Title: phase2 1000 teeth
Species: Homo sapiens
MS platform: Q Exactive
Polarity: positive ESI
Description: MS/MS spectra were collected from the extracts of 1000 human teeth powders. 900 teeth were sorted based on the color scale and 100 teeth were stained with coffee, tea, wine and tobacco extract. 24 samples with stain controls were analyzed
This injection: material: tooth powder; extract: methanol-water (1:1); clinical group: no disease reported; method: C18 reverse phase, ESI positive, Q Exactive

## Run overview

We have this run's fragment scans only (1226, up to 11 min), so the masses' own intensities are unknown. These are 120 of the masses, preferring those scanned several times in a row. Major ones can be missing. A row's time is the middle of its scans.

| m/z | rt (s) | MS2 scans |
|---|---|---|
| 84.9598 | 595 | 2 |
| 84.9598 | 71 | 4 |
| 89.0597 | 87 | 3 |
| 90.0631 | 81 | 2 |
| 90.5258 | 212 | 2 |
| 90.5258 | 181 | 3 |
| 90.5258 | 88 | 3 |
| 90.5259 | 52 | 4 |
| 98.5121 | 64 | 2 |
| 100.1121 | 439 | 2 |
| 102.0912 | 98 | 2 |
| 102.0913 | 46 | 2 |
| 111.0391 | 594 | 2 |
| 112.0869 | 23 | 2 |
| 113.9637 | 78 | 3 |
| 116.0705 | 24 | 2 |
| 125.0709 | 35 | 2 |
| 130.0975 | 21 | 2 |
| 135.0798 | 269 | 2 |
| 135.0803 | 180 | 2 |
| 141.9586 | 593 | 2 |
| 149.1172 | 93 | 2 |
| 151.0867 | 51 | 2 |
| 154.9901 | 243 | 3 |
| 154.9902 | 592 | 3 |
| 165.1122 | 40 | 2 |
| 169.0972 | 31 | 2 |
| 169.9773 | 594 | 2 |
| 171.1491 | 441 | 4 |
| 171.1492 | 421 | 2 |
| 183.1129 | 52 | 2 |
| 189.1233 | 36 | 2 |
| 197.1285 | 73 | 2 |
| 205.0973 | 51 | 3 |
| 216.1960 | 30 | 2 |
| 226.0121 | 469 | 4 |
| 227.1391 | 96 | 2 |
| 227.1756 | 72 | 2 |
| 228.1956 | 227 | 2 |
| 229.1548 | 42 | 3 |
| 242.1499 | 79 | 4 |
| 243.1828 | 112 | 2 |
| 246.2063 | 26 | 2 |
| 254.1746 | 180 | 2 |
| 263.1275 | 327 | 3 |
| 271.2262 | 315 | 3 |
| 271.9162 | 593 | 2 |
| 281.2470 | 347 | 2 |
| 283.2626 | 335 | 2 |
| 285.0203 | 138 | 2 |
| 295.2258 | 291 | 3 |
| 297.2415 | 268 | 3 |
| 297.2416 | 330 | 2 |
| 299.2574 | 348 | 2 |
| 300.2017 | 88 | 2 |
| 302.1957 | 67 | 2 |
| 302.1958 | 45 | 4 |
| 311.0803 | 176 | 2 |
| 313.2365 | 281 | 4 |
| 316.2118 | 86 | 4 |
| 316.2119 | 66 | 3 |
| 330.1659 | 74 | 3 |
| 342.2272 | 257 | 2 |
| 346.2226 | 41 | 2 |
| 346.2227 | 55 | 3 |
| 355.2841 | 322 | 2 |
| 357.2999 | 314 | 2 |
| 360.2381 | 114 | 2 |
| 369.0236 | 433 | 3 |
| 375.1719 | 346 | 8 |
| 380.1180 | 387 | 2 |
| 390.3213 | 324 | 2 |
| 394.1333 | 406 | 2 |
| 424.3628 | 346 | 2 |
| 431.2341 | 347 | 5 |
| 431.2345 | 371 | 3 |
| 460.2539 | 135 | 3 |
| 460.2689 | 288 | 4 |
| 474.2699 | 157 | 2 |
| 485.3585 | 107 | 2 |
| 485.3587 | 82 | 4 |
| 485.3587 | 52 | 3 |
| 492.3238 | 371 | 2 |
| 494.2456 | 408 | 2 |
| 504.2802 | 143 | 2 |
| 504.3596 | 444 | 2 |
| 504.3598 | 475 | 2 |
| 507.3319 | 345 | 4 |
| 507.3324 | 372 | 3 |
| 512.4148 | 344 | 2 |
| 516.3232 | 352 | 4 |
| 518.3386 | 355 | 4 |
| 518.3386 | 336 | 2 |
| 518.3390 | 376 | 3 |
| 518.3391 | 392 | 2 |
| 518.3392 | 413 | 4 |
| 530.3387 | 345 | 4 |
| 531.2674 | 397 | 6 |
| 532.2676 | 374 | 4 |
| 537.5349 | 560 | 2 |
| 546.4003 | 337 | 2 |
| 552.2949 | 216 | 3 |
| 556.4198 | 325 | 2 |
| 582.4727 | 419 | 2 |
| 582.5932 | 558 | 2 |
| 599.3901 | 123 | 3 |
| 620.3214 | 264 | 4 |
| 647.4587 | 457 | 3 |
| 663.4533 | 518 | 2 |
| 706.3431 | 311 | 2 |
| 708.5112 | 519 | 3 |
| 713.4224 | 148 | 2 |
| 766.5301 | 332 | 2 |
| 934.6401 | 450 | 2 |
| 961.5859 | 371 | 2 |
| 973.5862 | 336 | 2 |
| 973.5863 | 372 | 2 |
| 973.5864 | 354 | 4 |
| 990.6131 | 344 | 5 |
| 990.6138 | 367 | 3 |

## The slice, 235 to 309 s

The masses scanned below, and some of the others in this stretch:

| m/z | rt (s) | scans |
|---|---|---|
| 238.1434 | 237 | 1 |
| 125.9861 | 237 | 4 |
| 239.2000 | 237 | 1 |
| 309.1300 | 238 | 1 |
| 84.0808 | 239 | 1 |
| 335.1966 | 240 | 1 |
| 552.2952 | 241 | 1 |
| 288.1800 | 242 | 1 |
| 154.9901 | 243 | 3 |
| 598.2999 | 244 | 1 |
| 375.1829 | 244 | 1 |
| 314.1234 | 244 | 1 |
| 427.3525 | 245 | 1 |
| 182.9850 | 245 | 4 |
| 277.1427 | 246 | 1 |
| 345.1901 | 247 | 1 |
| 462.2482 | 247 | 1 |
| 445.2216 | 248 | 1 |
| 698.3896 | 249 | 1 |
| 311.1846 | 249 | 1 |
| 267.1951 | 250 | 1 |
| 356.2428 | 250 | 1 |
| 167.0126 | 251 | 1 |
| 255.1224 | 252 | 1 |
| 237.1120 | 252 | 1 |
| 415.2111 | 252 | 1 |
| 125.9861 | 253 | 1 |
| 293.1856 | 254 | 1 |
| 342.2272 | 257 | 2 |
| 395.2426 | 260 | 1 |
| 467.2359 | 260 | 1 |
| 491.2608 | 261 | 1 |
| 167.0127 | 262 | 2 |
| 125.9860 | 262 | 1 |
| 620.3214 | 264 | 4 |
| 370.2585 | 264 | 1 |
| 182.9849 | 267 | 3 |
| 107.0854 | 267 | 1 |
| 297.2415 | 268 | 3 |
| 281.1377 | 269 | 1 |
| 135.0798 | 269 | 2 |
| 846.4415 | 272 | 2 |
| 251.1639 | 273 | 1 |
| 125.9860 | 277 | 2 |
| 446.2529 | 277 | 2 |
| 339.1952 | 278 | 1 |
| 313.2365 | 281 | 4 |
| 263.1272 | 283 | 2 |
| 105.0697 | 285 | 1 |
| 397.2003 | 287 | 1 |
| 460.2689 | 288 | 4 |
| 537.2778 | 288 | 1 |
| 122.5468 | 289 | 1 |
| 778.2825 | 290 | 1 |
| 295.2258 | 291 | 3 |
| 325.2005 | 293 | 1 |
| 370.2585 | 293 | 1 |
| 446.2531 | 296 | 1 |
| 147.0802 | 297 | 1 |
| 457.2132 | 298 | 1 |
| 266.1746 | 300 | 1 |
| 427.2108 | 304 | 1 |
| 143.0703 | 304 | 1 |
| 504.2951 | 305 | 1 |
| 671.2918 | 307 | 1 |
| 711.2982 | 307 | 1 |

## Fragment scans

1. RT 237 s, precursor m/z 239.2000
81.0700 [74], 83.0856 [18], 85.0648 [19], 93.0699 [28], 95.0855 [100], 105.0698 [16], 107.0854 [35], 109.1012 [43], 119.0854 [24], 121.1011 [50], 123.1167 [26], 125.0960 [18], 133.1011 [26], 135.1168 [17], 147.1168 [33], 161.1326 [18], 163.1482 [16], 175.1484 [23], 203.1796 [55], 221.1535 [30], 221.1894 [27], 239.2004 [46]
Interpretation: Ion formula C15H27O2+; adduct and structure open. Estimated probability 1.00.
Peak assignments: 239.2004: C15H27O2+ precursor | 221.1894: C15H25O+ | 203.1796: C15H23+ | 175.1484: C13H19+ | 163.1482: C12H19+ | 161.1326: C12H17+ | 135.1168: C10H15+ | 125.0960: C8H13O+ | 123.1167: C9H15+ | 121.1011: C9H13+ | 119.0854: C9H11+ | 109.1012: C8H13+ | 107.0854: C8H11+ | 105.0698: C8H9+ | 95.0855: C7H11+ | 93.0699: C7H9+ | 85.0648: C5H9O+ | 83.0856: C6H11+ | 81.0700: C6H9+

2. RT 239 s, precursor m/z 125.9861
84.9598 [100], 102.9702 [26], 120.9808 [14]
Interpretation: Reads as calcium adduct ion (CaC3H4NO2+). Estimated probability 0.65.

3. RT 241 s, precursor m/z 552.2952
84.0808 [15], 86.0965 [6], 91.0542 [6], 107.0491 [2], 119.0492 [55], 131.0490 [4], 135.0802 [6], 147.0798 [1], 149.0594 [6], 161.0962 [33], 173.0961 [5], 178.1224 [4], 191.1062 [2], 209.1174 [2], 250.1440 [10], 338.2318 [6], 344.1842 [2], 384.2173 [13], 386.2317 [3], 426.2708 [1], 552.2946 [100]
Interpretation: Best ion formula, uncertain: C32H42NO7+. Estimated probability 0.51.
Peak assignments: 552.2946: C32H42NO7+ precursor | 386.2317: C23H32NO4+ | 384.2173: C23H30NO4+ | 338.2318: C19H32NO4+ | 250.1440: C14H20NO3+ | 191.1062: C12H15O2+ | 178.1224: C11H16NO+ | 173.0961: C12H13O+ | 161.0962: C11H13O+ | 149.0594: C9H9O2+ | 135.0802: C9H11O+ | 131.0490: C9H7O+ | 119.0492: C8H7O+ | 107.0491: C7H7O+ | 91.0542: C7H7+ | 86.0965: C5H12N+ | 84.0808: C5H10N+

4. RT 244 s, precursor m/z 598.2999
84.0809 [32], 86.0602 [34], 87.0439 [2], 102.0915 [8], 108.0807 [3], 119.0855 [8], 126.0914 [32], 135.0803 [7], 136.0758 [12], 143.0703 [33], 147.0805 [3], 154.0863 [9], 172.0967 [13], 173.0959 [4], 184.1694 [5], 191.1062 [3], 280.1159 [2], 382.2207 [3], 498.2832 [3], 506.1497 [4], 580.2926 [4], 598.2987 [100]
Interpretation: Best ion formula, uncertain: C33H44NO9+. Estimated probability 0.59.
Peak assignments: 598.2987: C33H44NO9+ precursor | 580.2926: C33H42NO8+ | 498.2832: C29H40NO6+ | 382.2207: C20H32NO6+ | 191.1062: C12H15O2+ | 184.1694: C11H22NO+ | 173.0959: C12H13O+ | 172.0967: C8H14NO3+ | 154.0863: C8H12NO2+ | 147.0805: C10H11O+ | 143.0703: C7H11O3+ | 136.0758: C8H10NO+ | 135.0803: C9H11O+ | 126.0914: C7H12NO+ | 119.0855: C9H11+ | 108.0807: C7H10N+ | 102.0915: C5H12NO+ | 87.0439: C4H7O2+ | 86.0602: C4H8NO+ | 84.0809: C5H10N+

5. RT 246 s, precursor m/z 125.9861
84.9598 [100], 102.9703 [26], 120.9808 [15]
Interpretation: Reads as calcium adduct ion (CaC3H4NO2+). Estimated probability 0.65.

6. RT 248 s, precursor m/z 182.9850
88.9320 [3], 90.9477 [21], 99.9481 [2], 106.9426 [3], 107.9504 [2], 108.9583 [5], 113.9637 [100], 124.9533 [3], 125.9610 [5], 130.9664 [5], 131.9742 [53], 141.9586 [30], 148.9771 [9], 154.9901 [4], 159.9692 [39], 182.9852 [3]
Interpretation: Reads as iron adduct ion (FeC5H7N2O2+). Estimated probability 0.91.

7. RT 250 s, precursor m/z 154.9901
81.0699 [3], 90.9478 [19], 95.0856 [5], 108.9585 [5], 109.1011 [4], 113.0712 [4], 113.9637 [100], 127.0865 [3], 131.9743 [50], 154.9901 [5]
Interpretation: Reads as inorganic or metal-containing ion. Estimated probability 0.80.

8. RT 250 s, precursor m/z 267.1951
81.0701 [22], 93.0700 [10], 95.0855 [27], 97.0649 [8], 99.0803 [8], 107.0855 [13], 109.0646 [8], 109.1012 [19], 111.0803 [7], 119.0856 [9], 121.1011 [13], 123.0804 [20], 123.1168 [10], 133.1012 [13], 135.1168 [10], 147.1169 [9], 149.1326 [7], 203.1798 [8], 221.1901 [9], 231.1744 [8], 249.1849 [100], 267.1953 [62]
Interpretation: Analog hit: FA 18:2;O | [M+H]+ | delta -30.0470 | -C2H6. 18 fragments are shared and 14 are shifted. So [M+H]+ of C16H26O3. The link is tentative.
Peak assignments: 267.1953: C16H27O3+ precursor | 249.1849: C16H25O2+ | 231.1744: C16H23O+ | 221.1901: C15H25O+ | 203.1798: C15H23+ | 149.1326: C11H17+ | 147.1169: C11H15+ | 135.1168: C10H15+ | 133.1012: C10H13+ | 123.1168: C9H15+ | 123.0804: C8H11O+ | 121.1011: C9H13+ | 119.0856: C9H11+ | 111.0803: C7H11O+ | 109.1012: C8H13+ | 109.0646: C7H9O+ | 107.0855: C8H11+ | 99.0803: C6H11O+ | 97.0649: C6H9O+ | 95.0855: C7H11+ | 93.0700: C7H9+ | 81.0701: C6H9+

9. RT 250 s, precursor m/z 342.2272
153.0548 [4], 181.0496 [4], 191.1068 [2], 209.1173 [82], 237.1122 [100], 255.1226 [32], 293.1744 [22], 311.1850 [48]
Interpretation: Likely formula C18H28O5 ([M+NH4]+, ion C18H32NO5+). Estimated probability 0.85.
Peak assignments: 311.1850: C17H27O5+ | 293.1744: C17H25O4+ | 255.1226: C13H19O5+ | 209.1173: C12H17O3+ | 153.0548: C8H9O3+

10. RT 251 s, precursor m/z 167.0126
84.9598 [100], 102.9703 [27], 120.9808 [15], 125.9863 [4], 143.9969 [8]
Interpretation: Reads as inorganic or metal-containing ion. Estimated probability 0.80.

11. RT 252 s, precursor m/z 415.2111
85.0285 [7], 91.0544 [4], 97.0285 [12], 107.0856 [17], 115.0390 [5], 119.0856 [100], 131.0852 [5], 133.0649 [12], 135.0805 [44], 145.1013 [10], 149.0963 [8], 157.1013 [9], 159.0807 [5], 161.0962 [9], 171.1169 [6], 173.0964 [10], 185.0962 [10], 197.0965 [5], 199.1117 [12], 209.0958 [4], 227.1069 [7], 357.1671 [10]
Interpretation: Likely formula C24H30O6 ([M+H]+, ion C24H31O6+). Estimated probability 0.92.
Peak assignments: 227.1069: C15H15O2+ | 199.1117: C14H15O+ | 197.0965: C14H13O+ | 185.0962: C13H13O+ | 173.0964: C12H13O+ | 171.1169: C13H15+ | 161.0962: C11H13O+ | 159.0807: C11H11O+ | 157.1013: C12H13+ | 149.0963: C10H13O+ | 145.1013: C11H13+ | 135.0805: C9H11O+ | 133.0649: C9H9O+ | 131.0852: C10H11+ | 119.0856: C9H11+ | 115.0390: C5H7O3+ | 107.0856: C8H11+ | 97.0285: C5H5O2+ | 91.0544: C7H7+ | 85.0285: C4H5O2+
Candidates for C24H30O6 [M+H]+, with the chance of each: Cc1ccc(C2OC(C(O)CO)C3(O)C(O2)C(O)C3c2ccc(C)c(C)c2)cc1C: 21% | Dimethyldibenzylidene sorbitol, Cc1ccc(C2OC3COC(c4ccc(C)c(C)c4)OC3C(C(O)CO)O2)cc1C: 19% | Cc1cc(C)cc(C2OC3COC(c4cc(C)cc(C)c4)OC3C(C(O)CO)O2)c1: 6% | CCc1ccc(C2OC3COC(c4ccc(CC)cc4)OC3C(C(O)CO)O2)cc1: 3% | Cc1ccc(C2OCC(C(O)C(O)C3COC(c4ccc(C)c(C)c4)O3)O2)cc1C: 3% | other: 48%

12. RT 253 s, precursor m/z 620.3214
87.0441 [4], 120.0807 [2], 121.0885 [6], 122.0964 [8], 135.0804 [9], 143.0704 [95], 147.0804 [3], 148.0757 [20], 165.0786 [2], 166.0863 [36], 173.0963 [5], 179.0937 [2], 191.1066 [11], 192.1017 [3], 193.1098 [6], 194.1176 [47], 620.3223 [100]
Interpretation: Best ion formula, uncertain: C36H46NO8+. Estimated probability 0.88.
Peak assignments: 620.3223: C36H46NO8+ precursor | 194.1176: C11H16NO2+ | 191.1066: C12H15O2+ | 173.0963: C12H13O+ | 166.0863: C9H12NO2+ | 148.0757: C9H10NO+ | 143.0704: C7H11O3+ | 135.0804: C9H11O+ | 122.0964: C8H12N+ | 87.0441: C4H7O2+

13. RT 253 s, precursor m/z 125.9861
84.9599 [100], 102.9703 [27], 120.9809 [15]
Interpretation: Reads as calcium adduct ion (CaC3H4NO2+). Estimated probability 0.65.

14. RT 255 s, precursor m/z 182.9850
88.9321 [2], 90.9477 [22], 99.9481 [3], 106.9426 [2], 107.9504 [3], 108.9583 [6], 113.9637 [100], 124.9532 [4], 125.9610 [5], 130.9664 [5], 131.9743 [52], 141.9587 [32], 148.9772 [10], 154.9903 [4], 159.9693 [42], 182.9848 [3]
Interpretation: Reads as inorganic or metal-containing ion. Estimated probability 0.80.

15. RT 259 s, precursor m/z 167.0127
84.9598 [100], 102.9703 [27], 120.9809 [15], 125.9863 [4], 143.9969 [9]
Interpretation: Reads as inorganic or metal-containing ion. Estimated probability 0.80.

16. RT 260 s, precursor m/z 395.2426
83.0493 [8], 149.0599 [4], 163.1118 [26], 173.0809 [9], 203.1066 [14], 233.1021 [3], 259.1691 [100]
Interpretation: Likely formula C22H34O6 ([M+H]+, ion C22H35O6+). Estimated probability 0.73.
Peak assignments: 259.1691: C17H23O2+ | 203.1066: C13H15O2+ | 173.0809: C8H13O4+ | 163.1118: C11H15O+ | 149.0599: C9H9O2+ | 83.0493: C5H7O+
Candidates for C22H34O6 [M+H]+, with the chance of each: CC(C)(C)c1cc(C=CC(=O)OCC(CO)(CO)CO)cc(C(C)(C)C)c1O (in silico): 21% | other: 79%

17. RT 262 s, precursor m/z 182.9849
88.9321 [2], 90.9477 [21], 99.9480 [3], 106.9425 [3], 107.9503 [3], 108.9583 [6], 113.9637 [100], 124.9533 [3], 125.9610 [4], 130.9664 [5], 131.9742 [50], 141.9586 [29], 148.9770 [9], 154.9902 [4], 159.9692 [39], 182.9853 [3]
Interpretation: Reads as iron adduct ion (FeC5H7N2O2+). Estimated probability 0.91.

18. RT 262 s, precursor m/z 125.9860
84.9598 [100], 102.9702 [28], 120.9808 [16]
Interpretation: Reads as calcium adduct ion (CaC3H4NO2+). Estimated probability 0.65.

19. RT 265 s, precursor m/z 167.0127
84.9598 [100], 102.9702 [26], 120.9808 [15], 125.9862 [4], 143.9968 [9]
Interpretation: Reads as inorganic or metal-containing ion. Estimated probability 0.80.

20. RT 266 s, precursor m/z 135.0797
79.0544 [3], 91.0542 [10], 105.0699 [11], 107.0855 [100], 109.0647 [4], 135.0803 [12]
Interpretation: Likely formula C9H10O ([M+H]+, ion C9H11O+). Estimated probability 0.88. Likely class: Benzene and substituted derivatives.
Peak assignments: 135.0803: C9H11O+ precursor | 109.0647: C7H9O+ | 107.0855: C8H11+ | 105.0699: C8H9+ | 91.0542: C7H7+
Candidates for C9H10O [M+H]+, with the chance of each: 3,4-Dimethylbenzaldehyde, Cc1ccc(C=O)cc1C: 15% | 2,4-Dimethylbenzaldehyde, Cc1ccc(C=O)c(C)c1: 7% | 3,5-Dimethylbenzaldehyde, Cc1cc(C)cc(C=O)c1: 4% | other: 74%

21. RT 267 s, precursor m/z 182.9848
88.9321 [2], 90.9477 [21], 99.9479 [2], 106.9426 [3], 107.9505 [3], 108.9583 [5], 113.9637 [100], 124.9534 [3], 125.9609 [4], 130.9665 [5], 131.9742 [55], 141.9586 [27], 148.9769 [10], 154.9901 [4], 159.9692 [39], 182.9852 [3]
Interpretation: Reads as iron adduct ion (FeC5H7N2O2+). Estimated probability 0.91.

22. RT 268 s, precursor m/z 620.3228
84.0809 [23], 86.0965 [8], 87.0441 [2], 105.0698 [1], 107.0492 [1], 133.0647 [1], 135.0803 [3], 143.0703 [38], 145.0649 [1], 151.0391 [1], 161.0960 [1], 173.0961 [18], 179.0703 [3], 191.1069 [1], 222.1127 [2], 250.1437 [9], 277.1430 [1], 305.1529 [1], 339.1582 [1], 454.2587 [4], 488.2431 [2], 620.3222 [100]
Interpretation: Best ion formula, uncertain: C36H46NO8+. Estimated probability 0.69.
Peak assignments: 620.3222: C36H46NO8+ precursor | 488.2431: C30H34NO5+ | 454.2587: C27H36NO5+ | 250.1437: C14H20NO3+ | 222.1127: C12H16NO3+ | 179.0703: C10H11O3+ | 173.0961: C12H13O+ | 143.0703: C7H11O3+ | 135.0803: C9H11O+ | 87.0441: C4H7O2+ | 86.0965: C5H12N+ | 84.0809: C5H10N+

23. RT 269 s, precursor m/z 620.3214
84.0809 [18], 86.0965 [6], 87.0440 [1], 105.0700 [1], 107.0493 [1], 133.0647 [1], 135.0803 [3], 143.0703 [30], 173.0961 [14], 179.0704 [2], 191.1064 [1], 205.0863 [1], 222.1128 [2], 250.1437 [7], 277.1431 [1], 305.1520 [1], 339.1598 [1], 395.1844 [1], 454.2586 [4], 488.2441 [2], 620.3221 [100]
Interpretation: Best ion formula, uncertain: C36H46NO8+. Estimated probability 0.69.
Peak assignments: 620.3221: C36H46NO8+ precursor | 488.2441: C30H34NO5+ | 454.2586: C27H36NO5+ | 250.1437: C14H20NO3+ | 222.1128: C12H16NO3+ | 179.0704: C10H11O3+ | 173.0961: C12H13O+ | 143.0703: C7H11O3+ | 135.0803: C9H11O+ | 87.0440: C4H7O2+ | 86.0965: C5H12N+ | 84.0809: C5H10N+

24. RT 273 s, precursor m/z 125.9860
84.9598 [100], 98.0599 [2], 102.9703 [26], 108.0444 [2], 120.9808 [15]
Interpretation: Reads as calcium adduct ion (CaC3H4NO2+). Estimated probability 0.65.

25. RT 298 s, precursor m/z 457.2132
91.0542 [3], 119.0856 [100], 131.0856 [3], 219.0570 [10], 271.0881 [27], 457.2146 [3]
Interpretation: Small ions: 119.0856 C9H11+. Candidate ion formulas, none certain: C26H34O5P+ 0.45; C16H33N4O11+ 0.21.

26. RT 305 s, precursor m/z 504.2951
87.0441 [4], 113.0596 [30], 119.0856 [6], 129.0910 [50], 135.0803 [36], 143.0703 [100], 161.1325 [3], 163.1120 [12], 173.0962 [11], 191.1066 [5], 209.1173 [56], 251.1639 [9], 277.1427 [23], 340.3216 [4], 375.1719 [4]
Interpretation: Likely formula C28H38O7 ([M+NH4]+, ion C28H42NO7+). Estimated probability 0.99. Likely class: Benzene and substituted derivatives.
Peak assignments: 277.1427: C16H21O4+ | 251.1639: C15H23O3+ | 209.1173: C12H17O3+ | 191.1066: C12H15O2+ | 173.0962: C12H13O+ | 163.1120: C11H15O+ | 143.0703: C7H11O3+ | 135.0803: C9H11O+ | 129.0910: C7H13O2+ | 119.0856: C9H11+ | 113.0596: C6H9O2+
Candidates for C28H38O7 [M+NH4]+, with the chance of each: C=C(C)C(=O)OCC(O)COc1ccc(C(C)(C)c2ccc(OCC(O)COC(C)C)cc2)cc1 (in silico): 20% | other: 80%

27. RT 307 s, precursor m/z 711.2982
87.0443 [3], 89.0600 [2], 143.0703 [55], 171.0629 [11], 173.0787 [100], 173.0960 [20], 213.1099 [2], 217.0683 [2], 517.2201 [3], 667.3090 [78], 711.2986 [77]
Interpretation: Likely formula C36H48O13 ([M+Na]+, ion C36H48NaO13+). Estimated probability 0.92. Likely class: Benzene and substituted derivatives.
Peak assignments: 711.2986: C36H48NaO13+ precursor | 667.3090: C35H48NaO11+ | 173.0960: C12H13O+ | 173.0787: C6H14NaO4+ | 171.0629: C6H12NaO4+ | 143.0703: C7H11O3+

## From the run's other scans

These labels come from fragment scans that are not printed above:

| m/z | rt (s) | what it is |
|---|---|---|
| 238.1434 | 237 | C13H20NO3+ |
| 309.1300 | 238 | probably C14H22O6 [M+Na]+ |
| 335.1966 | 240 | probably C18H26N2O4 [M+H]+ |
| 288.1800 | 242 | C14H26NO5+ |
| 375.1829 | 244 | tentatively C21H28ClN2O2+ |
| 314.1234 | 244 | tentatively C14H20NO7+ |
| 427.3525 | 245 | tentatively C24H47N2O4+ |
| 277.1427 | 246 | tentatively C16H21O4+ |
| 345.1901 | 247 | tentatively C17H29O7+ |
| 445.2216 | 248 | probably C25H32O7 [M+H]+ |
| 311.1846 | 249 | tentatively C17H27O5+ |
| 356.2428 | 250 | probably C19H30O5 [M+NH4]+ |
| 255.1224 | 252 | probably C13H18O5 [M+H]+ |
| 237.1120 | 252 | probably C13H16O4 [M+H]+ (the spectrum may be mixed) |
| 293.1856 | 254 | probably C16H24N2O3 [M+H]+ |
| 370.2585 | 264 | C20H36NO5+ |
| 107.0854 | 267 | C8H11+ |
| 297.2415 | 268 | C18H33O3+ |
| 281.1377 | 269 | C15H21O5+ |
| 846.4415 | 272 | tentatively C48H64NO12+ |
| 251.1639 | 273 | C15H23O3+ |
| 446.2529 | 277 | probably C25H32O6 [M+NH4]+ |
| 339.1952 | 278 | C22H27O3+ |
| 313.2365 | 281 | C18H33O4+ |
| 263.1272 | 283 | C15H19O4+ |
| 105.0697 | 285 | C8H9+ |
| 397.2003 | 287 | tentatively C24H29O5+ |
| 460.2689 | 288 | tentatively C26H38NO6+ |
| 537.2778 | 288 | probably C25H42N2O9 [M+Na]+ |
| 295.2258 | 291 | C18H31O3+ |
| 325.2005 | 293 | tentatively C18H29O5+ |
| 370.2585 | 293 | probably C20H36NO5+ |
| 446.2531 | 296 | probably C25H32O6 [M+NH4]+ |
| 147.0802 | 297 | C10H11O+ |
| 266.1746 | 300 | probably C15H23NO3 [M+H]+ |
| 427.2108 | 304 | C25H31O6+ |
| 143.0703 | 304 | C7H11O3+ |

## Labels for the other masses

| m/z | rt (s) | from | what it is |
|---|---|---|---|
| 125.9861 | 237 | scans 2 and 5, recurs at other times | probably a calcium adduct ion (perhaps background, or a peak's tail) |
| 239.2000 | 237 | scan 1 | C15H27O2+ |
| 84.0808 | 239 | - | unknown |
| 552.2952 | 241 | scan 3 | tentatively C32H42NO7+ |
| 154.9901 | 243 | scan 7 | probably an inorganic or metal-containing ion |
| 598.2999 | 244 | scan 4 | tentatively C33H44NO9+ |
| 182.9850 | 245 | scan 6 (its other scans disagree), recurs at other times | probably an iron adduct ion (perhaps background, or a peak's tail) |
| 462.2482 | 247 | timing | probably [M+NH4]+ of the molecule that gives 445.2216 (C25H32O7) |
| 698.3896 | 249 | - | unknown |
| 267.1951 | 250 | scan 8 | probably C16H26O3 [M+H]+ |
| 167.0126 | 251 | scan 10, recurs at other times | probably an inorganic or metal-containing ion (perhaps background, or a peak's tail) |
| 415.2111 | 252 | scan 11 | probably C24H30O6 [M+H]+ |
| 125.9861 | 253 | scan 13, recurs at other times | probably a calcium adduct ion (perhaps background, or a peak's tail) |
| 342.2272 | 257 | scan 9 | probably C18H28O5 [M+NH4]+ |
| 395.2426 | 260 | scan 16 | probably C22H34O6 [M+H]+ |
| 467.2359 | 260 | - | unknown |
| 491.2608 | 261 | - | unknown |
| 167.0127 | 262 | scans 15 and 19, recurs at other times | probably an inorganic or metal-containing ion (perhaps background, or a peak's tail) |
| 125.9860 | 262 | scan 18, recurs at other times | probably a calcium adduct ion (perhaps background, or a peak's tail) |
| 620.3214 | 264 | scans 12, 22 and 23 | tentatively C36H46NO8+ |
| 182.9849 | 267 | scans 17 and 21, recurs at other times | probably an iron adduct ion (perhaps background, or a peak's tail) |
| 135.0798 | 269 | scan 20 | probably C9H10O [M+H]+ |
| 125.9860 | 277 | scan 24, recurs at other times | probably a calcium adduct ion (perhaps background, or a peak's tail) |
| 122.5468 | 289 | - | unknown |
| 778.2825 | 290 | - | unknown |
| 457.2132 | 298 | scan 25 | unknown |
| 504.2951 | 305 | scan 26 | probably C28H38O7 [M+NH4]+ |
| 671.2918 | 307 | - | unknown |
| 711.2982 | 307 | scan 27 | probably C36H48O13 [M+Na]+ |

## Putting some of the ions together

- At 248 s, 2 masses probably come from one molecule, C25H32O7: 445.2216 [M+H]+ and 462.2482 [M+NH4]+.